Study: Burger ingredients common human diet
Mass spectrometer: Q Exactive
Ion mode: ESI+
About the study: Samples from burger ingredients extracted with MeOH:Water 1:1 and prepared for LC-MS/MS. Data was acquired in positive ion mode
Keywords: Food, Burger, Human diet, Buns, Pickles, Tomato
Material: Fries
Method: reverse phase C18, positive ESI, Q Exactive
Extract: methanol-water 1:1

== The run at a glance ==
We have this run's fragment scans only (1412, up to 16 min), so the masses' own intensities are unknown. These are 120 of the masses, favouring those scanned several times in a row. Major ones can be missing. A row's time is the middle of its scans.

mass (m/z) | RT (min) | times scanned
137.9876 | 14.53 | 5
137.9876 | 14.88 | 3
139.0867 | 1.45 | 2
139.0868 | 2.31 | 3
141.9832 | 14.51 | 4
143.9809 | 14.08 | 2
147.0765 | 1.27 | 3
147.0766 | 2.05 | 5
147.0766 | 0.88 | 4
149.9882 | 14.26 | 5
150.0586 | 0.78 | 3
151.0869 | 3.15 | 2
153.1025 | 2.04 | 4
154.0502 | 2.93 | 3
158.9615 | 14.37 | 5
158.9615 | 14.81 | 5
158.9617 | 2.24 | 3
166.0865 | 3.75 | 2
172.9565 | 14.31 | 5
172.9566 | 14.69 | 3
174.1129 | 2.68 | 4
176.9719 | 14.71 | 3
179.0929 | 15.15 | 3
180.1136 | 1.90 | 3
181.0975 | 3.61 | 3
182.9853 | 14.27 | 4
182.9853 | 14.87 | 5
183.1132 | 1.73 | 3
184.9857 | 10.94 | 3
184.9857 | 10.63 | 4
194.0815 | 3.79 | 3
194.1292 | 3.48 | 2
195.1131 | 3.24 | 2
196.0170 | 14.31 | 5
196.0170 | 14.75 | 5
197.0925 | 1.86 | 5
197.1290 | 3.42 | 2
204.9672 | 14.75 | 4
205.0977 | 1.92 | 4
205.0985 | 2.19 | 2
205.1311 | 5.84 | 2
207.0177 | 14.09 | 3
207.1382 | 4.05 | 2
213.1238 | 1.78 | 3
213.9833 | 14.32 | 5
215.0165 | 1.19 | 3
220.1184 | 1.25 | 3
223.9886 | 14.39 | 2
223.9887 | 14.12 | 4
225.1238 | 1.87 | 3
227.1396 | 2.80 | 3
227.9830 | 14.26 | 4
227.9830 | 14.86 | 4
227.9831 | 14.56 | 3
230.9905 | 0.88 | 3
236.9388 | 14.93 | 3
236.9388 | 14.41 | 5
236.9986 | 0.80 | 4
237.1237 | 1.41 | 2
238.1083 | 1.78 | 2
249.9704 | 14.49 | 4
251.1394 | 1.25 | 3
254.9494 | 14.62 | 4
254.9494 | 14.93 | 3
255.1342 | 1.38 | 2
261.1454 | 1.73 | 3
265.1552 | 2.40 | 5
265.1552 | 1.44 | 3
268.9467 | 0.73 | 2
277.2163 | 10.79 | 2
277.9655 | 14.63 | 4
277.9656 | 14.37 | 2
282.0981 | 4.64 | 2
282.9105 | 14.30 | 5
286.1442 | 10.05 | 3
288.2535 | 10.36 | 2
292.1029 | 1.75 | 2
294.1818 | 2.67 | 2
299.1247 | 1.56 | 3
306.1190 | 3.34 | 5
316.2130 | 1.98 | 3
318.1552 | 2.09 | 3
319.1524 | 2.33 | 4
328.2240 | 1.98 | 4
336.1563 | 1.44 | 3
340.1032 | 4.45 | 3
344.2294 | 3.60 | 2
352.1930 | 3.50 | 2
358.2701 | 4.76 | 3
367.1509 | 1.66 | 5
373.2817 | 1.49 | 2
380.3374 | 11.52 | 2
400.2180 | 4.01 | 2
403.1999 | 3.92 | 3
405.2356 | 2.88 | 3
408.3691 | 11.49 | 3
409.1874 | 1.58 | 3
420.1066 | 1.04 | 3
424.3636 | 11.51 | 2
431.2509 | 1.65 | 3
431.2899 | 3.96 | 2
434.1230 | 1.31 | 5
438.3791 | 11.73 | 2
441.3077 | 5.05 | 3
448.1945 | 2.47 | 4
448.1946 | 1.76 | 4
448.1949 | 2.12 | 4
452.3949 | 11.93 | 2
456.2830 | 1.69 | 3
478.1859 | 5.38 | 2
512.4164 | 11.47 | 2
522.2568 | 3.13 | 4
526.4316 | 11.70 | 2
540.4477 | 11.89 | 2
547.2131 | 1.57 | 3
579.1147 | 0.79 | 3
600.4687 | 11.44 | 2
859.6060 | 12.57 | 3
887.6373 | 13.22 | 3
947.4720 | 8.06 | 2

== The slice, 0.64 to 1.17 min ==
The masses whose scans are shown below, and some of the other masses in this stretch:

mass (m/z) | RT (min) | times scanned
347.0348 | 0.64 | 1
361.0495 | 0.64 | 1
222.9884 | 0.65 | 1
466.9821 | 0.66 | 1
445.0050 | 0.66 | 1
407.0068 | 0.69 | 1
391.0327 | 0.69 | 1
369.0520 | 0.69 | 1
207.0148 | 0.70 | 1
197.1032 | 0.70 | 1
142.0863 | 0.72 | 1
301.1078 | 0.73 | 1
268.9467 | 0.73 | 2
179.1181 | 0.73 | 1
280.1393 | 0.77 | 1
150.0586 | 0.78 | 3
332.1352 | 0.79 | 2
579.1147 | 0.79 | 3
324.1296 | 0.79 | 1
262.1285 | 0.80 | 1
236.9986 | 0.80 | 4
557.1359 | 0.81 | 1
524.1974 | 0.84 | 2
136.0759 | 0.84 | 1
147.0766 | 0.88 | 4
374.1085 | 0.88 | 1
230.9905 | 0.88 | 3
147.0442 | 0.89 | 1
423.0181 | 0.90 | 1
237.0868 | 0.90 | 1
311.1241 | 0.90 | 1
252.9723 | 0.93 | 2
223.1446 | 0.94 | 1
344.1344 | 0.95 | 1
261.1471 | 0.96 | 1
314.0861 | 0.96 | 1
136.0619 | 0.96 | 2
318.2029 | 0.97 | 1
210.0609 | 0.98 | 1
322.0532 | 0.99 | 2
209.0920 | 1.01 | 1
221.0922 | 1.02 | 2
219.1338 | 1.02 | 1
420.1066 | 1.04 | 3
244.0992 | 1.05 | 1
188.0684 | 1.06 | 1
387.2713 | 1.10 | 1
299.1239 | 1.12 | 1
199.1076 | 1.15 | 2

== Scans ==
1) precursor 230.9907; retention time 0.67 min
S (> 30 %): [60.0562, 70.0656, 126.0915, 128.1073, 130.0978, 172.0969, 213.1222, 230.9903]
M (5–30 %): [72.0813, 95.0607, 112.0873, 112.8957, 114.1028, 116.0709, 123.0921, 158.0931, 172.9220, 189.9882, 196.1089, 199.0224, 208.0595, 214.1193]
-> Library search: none. No formula scored well.

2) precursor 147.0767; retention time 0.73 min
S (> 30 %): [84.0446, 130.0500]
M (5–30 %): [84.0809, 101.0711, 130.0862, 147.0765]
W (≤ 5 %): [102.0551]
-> [M+H]+ of Glutamine (C5H10N2O3); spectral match. NC(=O)CCC(N)C(=O)O. Belongs to Organic acids and derivatives > Carboxylic acids and derivatives.
Fragment ions:
  84.0446 = C4H6NO+ (CH5NO2 lost)
  101.0711 = C4H9N2O+ (CH2O2 lost)
  102.0551 = C4H8NO2+ (CH3NO lost)
  130.0500 = C5H8NO3+ (NH3 lost)
  147.0765 = precursor

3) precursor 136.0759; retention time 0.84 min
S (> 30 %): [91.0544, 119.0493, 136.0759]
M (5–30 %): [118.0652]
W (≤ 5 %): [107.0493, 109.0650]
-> Composition C8H10NO+; not identified further. Possibly formed in the source. (p = 1.00).
Fragment ions:
  91.0544 = C7H7+ (CH3NO lost)
  118.0652 = C8H8N+ (H2O lost)
  119.0493 = C8H7O+ (NH3 lost)
  136.0759 = precursor

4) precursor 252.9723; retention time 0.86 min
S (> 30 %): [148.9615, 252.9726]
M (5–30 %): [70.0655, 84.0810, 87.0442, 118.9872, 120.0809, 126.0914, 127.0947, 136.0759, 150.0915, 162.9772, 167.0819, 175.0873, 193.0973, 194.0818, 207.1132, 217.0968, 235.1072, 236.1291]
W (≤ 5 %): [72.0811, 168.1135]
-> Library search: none. No formula scored well.

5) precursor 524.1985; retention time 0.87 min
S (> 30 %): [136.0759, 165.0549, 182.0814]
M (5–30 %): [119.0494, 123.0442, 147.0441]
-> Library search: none. Formula candidates: C21H34NO14+, score 0.90. Assuming C21H34NO14+: peaks explained: 182.0814 C9H12NO3+, 165.0549 C9H9O3+, 147.0441 C9H7O2+, 123.0442 C7H7O2+, 119.0494 C8H7O+.

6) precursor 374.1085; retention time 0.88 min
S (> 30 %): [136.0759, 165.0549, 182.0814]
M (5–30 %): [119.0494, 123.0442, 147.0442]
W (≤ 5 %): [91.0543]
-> Formula only (level 4): ion C15H20NO10+; adduct uncertain.
Fragment ions:
  119.0494 = C8H7O+
  123.0442 = C7H7O2+
  147.0442 = C9H7O2+
  165.0549 = C9H9O3+
  182.0814 = C9H12NO3+

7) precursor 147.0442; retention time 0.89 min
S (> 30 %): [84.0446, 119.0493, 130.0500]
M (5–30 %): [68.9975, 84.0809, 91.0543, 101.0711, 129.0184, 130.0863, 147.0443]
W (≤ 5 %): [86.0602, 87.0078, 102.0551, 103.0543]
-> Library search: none. No formula scored well. Mass differences fit CO to 119.0493. Low-mass fragments fit 91.0543 C7H7+, 84.0809 C5H10N+, 84.0446 C4H6NO+. Commonly read as 84.0809 (lysine or pipecolate immonium), 84.0446 (glutamate or glutamine fragment), though other structures fit.

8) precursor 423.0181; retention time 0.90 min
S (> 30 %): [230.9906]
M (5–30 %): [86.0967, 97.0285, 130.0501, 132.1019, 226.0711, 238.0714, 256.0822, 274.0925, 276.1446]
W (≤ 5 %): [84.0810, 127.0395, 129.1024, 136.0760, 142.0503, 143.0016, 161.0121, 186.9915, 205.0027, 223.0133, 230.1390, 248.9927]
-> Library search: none. No formula scored well. Low-mass fragments fit 132.1019 C6H14NO2+, 130.0501 C5H8NO3+, 97.0285 C5H5O2+, 86.0967 C5H12N+.

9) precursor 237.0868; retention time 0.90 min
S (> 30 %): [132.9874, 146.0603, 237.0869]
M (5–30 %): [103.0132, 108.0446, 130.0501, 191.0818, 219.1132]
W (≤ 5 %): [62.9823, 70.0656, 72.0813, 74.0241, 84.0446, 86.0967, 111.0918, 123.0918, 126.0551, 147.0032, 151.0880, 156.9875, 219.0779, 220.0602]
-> Composition C11H13N2O4+; not identified further. (p = 0.95).
Fragment ions:
  70.0656 = C4H8N+
  74.0241 = C2H4NO2+
  84.0446 = C4H6NO+
  103.0132 = C2H3N2O3+
  108.0446 = C6H6NO+
  130.0501 = C5H8NO3+
  146.0603 = C9H8NO+ (C2H5NO3 lost)
  191.0818 = C10H11N2O2+ (CH2O2 lost)
  237.0869 = precursor
Candidates for C11H12N2O4 [M+H]+, with the chance of each:
  3-(3-hydroxy-2-oxo-2,3-dihydro-1H-indol-3-yl)-alanine, NC(CC1(O)C(=O)Nc2ccccc21)C(=O)O (25%)
  Formylkynurenine, NC(CC(=O)c1ccccc1NC=O)C(=O)O (5%)
  none of these (70%)

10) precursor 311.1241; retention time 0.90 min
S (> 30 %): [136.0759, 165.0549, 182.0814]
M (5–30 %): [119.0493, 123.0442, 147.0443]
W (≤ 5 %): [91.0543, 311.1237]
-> C14H18N2O6, seen as [M+H]+. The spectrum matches Glutamyltyrosine, C(O)(CCC(N)C(=O)O)=NC(Cc1ccc(O)cc1)C(=O)O (MSI level 2). Compound class: Carboxylic acids and derivatives.
Fragment ions:
  91.0543 = C7H7+ benzyl/tropylium
  119.0493 = C8H7O+
  123.0442 = C7H7O2+
  136.0759 = C8H10NO+ tyrosine immonium
  147.0443 = C9H7O2+
  165.0549 = C9H9O3+ (*C(Cc1ccc(O)cc1)C(=O)O)
  182.0814 = C9H12NO3+
  311.1237 = precursor

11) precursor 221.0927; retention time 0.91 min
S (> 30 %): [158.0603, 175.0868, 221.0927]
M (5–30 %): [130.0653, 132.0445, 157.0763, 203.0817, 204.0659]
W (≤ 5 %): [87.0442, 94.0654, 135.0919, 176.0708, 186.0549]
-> Tentatively Oxindolylalanine, NC(CC1C(=O)Nc2ccccc21)C(=O)O (C11H12N2O3, [M+H]+). (p = 0.64). Likely class: Indoles and derivatives.
Fragment ions:
  130.0653 = C9H8N+ (C2H5NO3 lost)
  132.0445 = C8H6NO+ (C3H7NO2 lost)
  135.0919 = C8H11N2+ (C3H2O3 lost)
  157.0763 = C10H9N2+ (CH2O2 + H2O lost)
  158.0603 = C10H8NO+ (CH5NO2 lost)
  175.0868 = C10H11N2O+ (CH2O2 lost)
  203.0817 = C11H11N2O2+ (H2O lost)
  204.0659 = C11H10NO3+ (NH3 lost)
  221.0927 = precursor
Candidates for C11H12N2O3 [M+H]+, with the chance of each:
  Oxindolylalanine, NC(CC1C(=O)Nc2ccccc21)C(=O)O (64%)
  O=C(O)C1CC2c3ccccc3NOC2N1 (4%)
  2-(3-amino-2-oxo-3,4-dihydro-1H-quinolin-4-yl)acetic acid, NC1C(=O)Nc2ccccc2C1CC(=O)O (4%)
  O=C(O)C1CC2(O)c3ccccc3NC2N1 (3%)
  none of these (25%)

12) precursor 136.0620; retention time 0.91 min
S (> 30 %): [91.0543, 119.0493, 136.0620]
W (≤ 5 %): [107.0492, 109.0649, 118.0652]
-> Composition C5H6N5+; not identified further.

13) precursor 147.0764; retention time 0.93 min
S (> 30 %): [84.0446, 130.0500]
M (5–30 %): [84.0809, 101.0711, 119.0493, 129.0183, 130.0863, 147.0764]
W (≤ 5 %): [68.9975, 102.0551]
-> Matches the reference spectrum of Glutamine. Formula C5H10N2O3, ion [M+H]+, structure NC(=O)CCC(N)C(=O)O. (Organic acids and derivatives / Carboxylic acids and derivatives).
Fragment ions:
  84.0446 = C4H6NO+ (CH5NO2 lost)
  101.0711 = C4H9N2O+ (CH2O2 lost)
  102.0551 = C4H8NO2+ (CH3NO lost)
  130.0500 = C5H8NO3+ (NH3 lost)
  147.0764 = precursor

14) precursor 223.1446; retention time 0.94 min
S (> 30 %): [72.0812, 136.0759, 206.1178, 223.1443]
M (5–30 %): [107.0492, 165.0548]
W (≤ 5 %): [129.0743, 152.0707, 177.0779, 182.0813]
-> Composition C12H19N2O2+; not identified further. (p = 1.00). Likely class: Benzene and substituted derivatives.
Fragment ions:
  72.0812 = C4H10N+
  107.0492 = C7H7O+
  136.0759 = C8H10NO+ (C4H9NO lost)
  206.1178 = C12H16NO2+ (NH3 lost)
  223.1443 = precursor

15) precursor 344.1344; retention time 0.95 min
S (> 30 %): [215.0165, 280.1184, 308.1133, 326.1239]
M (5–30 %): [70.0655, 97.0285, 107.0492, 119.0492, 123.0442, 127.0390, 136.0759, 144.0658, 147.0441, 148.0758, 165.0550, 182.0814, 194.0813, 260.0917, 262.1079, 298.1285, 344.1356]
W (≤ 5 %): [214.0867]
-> [M+H]+ of C15H21NO8; probably N-Fructosyl tyrosine, O=C(O)C(Cc1ccc(O)cc1)NCC1(O)OC(CO)C(O)C1O or a near isomer. (p = 0.87). Likely class: Carboxylic acids and derivatives.
Fragment ions:
  70.0655 = C4H8N+
  97.0285 = C5H5O2+
  107.0492 = C7H7O+
  119.0492 = C8H7O+
  123.0442 = C7H7O2+
  127.0390 = C6H7O3+
  136.0759 = C8H10NO+
  144.0658 = C6H10NO3+
  147.0441 = C9H7O2+
  148.0758 = C9H10NO+
  165.0550 = C9H9O3+
  182.0814 = C9H12NO3+
  194.0813 = C10H12NO3+
  214.0867 = C13H12NO2+
  260.0917 = C14H14NO4+
  262.1079 = C14H16NO4+
  280.1184 = C14H18NO5+ (CH2O2 + H2O lost)
  298.1285 = C14H20NO6+ (CH2O2 lost)
  308.1133 = C15H18NO6+ (2 H2O lost)
  326.1239 = C15H20NO7+ (H2O lost)
  344.1356 = precursor
Candidates for C15H21NO8 [M+H]+, with the chance of each:
  N-Fructosyl tyrosine, O=C(O)C(Cc1ccc(O)cc1)NCC1(O)OC(CO)C(O)C1O (27%)
  N-(1-deoxy-fructopyranos-1-yl)-tyrosine betaine, O=C(O)C(Cc1ccc(O)cc1)NCC1(O)OCC(O)C(O)C1O (15%)
  O=C(O)C(Cc1ccc(O)cc1)NCC(=O)C(O)C(O)C(O)CO (3%)
  none of these (55%)

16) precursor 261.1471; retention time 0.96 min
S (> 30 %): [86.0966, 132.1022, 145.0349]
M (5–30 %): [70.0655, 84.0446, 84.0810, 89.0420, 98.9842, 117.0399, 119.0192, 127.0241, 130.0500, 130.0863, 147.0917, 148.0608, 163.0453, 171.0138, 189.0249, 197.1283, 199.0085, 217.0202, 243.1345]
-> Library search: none. No formula scored well. Low-mass fragments fit 86.0966 C5H12N+, 84.0810 C5H10N+, 84.0446 C4H6NO+, 70.0655 C4H8N+. Commonly read as 86.0966 (leucine or isoleucine immonium), 84.0810 (lysine or pipecolate immonium), 84.0446 (glutamate or glutamine fragment), though other structures fit.

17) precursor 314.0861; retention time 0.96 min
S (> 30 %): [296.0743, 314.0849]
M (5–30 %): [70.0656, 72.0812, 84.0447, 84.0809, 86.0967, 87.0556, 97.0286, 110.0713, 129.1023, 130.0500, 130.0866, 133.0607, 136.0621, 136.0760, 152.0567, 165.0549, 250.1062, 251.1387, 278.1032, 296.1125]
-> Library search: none. No formula scored well. Low-mass fragments fit 136.0760 C8H10NO+, 136.0621 C5H6N5+, 130.0866 C6H12NO2+, 130.0500 C5H8NO3+, 110.0713 C5H8N3+, 97.0286 C5H5O2+, 87.0556 C3H7N2O+, 86.0967 C5H12N+, 84.0809 C5H10N+, 84.0447 C4H6NO+, 72.0812 C4H10N+, 70.0656 C4H8N+. Commonly read as 136.0760 (tyrosine immonium), 136.0621 (protonated adenine), 86.0967 (leucine or isoleucine immonium), though other structures fit.

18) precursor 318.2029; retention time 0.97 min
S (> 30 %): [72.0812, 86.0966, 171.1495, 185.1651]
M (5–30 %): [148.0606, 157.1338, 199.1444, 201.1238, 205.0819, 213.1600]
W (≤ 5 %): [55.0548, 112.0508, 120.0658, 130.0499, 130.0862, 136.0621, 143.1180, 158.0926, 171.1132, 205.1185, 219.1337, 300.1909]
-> C14H28N3O5+; most likely C14H27N3O5 as [M+H]+. No structure assigned. (p = 0.96). Likely class: Polypeptides.
Fragment ions:
  72.0812 = C4H10N+
  86.0966 = C5H12N+
  143.1180 = C7H15N2O+
  148.0606 = C5H10NO4+
  157.1338 = C8H17N2O+
  158.0926 = C6H12N3O2+
  171.1495 = C9H19N2O+
  185.1651 = C10H21N2O+
  199.1444 = C10H19N2O2+
  201.1238 = C9H17N2O3+
  205.0819 = C7H13N2O5+
  213.1600 = C11H21N2O2+
  219.1337 = C9H19N2O4+ (C5H9NO lost)
  300.1909 = C14H26N3O4+ (H2O lost)

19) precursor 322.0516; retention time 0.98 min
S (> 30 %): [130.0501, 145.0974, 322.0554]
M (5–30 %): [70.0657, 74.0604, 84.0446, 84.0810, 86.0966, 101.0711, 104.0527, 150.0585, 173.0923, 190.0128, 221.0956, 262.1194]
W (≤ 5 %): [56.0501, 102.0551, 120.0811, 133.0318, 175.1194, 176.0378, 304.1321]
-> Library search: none. No formula scored well. Low-mass fragments fit 130.0501 C5H8NO3+, 101.0711 C4H9N2O+, 86.0966 C5H12N+, 84.0810 C5H10N+, 84.0446 C4H6NO+, 74.0604 C3H8NO+, 70.0657 C4H8N+. Commonly read as 84.0446 (glutamate or glutamine fragment), though other structures fit.

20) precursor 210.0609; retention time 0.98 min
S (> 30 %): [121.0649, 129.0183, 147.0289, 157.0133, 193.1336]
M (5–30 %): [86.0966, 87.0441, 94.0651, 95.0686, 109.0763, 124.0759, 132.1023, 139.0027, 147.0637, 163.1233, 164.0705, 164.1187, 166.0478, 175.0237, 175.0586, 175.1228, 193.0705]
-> Tentatively Citric acid, O=C(O)CC(O)(CC(=O)O)C(=O)O (C6H8O7, [M+NH4]+). (p = 0.58).
Fragment ions:
  87.0441 = C4H7O2+
  129.0183 = C5H5O4+
  147.0289 = C5H7O5+ (CH5NO2 lost)
  157.0133 = C6H5O5+ (2 H2O + NH3 lost)
  175.0237 = C6H7O6+ (H2O + NH3 lost)
Candidates for C6H8O7 [M+NH4]+, with the chance of each:
  Citric acid, O=C(O)CC(O)(CC(=O)O)C(=O)O (58%)
  none of these (42%)

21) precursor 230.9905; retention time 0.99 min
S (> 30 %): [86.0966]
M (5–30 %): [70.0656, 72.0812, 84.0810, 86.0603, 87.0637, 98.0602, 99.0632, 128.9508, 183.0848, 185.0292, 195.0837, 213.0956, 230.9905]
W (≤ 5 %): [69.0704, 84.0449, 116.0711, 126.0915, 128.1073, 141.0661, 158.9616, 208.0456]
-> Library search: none. No formula scored well.

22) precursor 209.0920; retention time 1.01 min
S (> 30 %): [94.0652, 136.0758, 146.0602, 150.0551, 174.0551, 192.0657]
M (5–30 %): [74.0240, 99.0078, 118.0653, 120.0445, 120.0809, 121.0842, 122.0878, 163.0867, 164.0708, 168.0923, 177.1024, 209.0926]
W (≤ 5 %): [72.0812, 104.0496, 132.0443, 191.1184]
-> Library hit: Kynurenine; C10H12N2O3; [M+H]+; Nc1ccccc1C(=O)CC(N)C(=O)O. (Organooxygen compounds).
Fragment ions:
  74.0240 = C2H4NO2+
  94.0652 = C6H8N+ (*c1ccccc1N)
  99.0078 = C4H3O3+
  104.0496 = C7H6N+
  118.0653 = C8H8N+ (C2H5NO3 lost)
  120.0445 = C7H6NO+ (*C(=O)c1ccccc1N)
  132.0443 = C8H6NO+ (C2H7NO2 lost)
  136.0758 = C8H10NO+ (*CC(=O)c1ccccc1N)
  146.0602 = C9H8NO+ (CH5NO2 lost)
  150.0551 = C8H8NO2+ (C2H5NO lost)
  163.0867 = C9H11N2O+ (CH2O2 lost)
  164.0708 = C9H10NO2+ (CH3NO lost)
  174.0551 = C10H8NO2+ (H2O + NH3 lost)
  192.0657 = C10H10NO3+ (NH3 lost)
  209.0926 = precursor

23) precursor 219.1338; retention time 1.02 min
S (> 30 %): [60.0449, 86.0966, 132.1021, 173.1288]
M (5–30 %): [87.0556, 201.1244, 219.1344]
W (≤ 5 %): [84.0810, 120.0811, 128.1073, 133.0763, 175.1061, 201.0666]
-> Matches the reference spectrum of Serylleucine. Formula C9H18N2O4, ion [M+H]+, structure C(=O)(O)C(CC(C)C)NC(=O)C(N)CO. Isomers are not excluded. Compound class: Carboxylic acids and derivatives.
Fragment ions:
  60.0449 = C2H6NO+
  86.0966 = C5H12N+
  87.0556 = C3H7N2O+
  128.1073 = C7H14NO+ (C2H5NO3 lost)
  132.1021 = C6H14NO2+ (C3H5NO2 lost)
  173.1288 = C8H17N2O2+ (CH2O2 lost)
  201.1244 = C9H17N2O3+ (H2O lost)
  219.1344 = precursor

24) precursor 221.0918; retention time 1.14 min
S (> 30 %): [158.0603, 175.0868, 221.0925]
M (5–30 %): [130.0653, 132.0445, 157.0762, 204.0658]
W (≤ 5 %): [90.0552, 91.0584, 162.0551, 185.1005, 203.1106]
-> Composition C11H13N2O3+; not identified further. (p = 1.00). Likely class: Indoles and derivatives.
Fragment ions:
  90.0552 = C3H8NO2+
  130.0653 = C9H8N+ (C2H5NO3 lost)
  132.0445 = C8H6NO+ (C3H7NO2 lost)
  157.0762 = C10H9N2+ (CH2O2 + H2O lost)
  158.0603 = C10H8NO+ (CH5NO2 lost)
  175.0868 = C10H11N2O+ (CH2O2 lost)
  204.0658 = C11H10NO3+ (NH3 lost)
  221.0925 = precursor

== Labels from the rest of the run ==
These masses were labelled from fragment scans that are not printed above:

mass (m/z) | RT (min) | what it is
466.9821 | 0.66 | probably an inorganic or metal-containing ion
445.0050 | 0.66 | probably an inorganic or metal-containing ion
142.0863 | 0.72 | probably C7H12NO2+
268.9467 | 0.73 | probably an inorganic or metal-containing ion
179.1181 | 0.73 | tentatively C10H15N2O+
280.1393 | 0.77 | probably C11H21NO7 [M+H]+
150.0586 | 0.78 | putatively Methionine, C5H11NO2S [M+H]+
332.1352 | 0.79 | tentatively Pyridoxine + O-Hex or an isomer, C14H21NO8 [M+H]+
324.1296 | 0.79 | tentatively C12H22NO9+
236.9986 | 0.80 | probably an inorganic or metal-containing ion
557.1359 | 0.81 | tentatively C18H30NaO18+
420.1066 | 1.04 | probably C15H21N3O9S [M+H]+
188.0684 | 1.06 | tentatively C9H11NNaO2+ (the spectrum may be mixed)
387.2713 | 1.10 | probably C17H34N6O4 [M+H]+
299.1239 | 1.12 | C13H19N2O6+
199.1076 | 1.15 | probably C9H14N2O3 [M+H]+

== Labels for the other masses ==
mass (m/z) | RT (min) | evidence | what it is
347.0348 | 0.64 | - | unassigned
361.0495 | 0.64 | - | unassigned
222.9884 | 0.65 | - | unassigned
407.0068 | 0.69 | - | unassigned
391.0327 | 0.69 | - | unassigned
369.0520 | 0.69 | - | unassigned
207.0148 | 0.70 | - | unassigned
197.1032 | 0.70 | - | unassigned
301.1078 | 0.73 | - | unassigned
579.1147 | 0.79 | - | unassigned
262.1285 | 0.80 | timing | probably [M+H-H2O]+ of the molecule that gives 280.1393 (C11H21NO7)
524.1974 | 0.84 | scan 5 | unassigned
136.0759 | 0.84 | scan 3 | C8H10NO+
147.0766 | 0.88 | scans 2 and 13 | putatively Glutamine, C5H10N2O3 [M+H]+
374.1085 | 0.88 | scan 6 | C15H20NO10+
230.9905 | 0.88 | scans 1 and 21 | unassigned
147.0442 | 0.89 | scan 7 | unassigned
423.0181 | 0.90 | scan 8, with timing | probably [2M+K]+ of the molecule that gives 210.0609 (tentatively Citric acid)
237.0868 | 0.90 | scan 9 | C11H13N2O4+
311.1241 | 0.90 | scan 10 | putatively Glutamyltyrosine, C14H18N2O6 [M+H]+
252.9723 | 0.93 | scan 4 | unassigned
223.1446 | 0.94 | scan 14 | C12H19N2O2+
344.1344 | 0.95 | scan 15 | likely N-Fructosyl tyrosine or an isomer, C15H21NO8 [M+H]+
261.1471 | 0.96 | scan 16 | unassigned
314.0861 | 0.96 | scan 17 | unassigned
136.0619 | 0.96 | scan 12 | probably C5H6N5+
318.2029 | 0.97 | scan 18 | probably C14H27N3O5 [M+H]+
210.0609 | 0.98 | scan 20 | tentatively Citric acid, C6H8O7 [M+NH4]+
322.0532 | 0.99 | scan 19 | unassigned
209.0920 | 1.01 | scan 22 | putatively Kynurenine, C10H12N2O3 [M+H]+
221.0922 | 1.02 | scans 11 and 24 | tentatively Oxindolylalanine, C11H12N2O3 [M+H]+
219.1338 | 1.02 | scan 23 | putatively Serylleucine or an isomer, C9H18N2O4 [M+H]+
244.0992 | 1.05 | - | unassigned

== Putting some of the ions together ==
- At 0.77 min, 2 masses probably come from one molecule, C11H21NO7: 280.1393 [M+H]+ and 262.1285 [M+H-H2O]+.
- At 0.98 min, 2 masses probably come from one molecule, tentatively Citric acid (C6H8O7): 210.0609 [M+NH4]+ and 423.0181 [2M+K]+.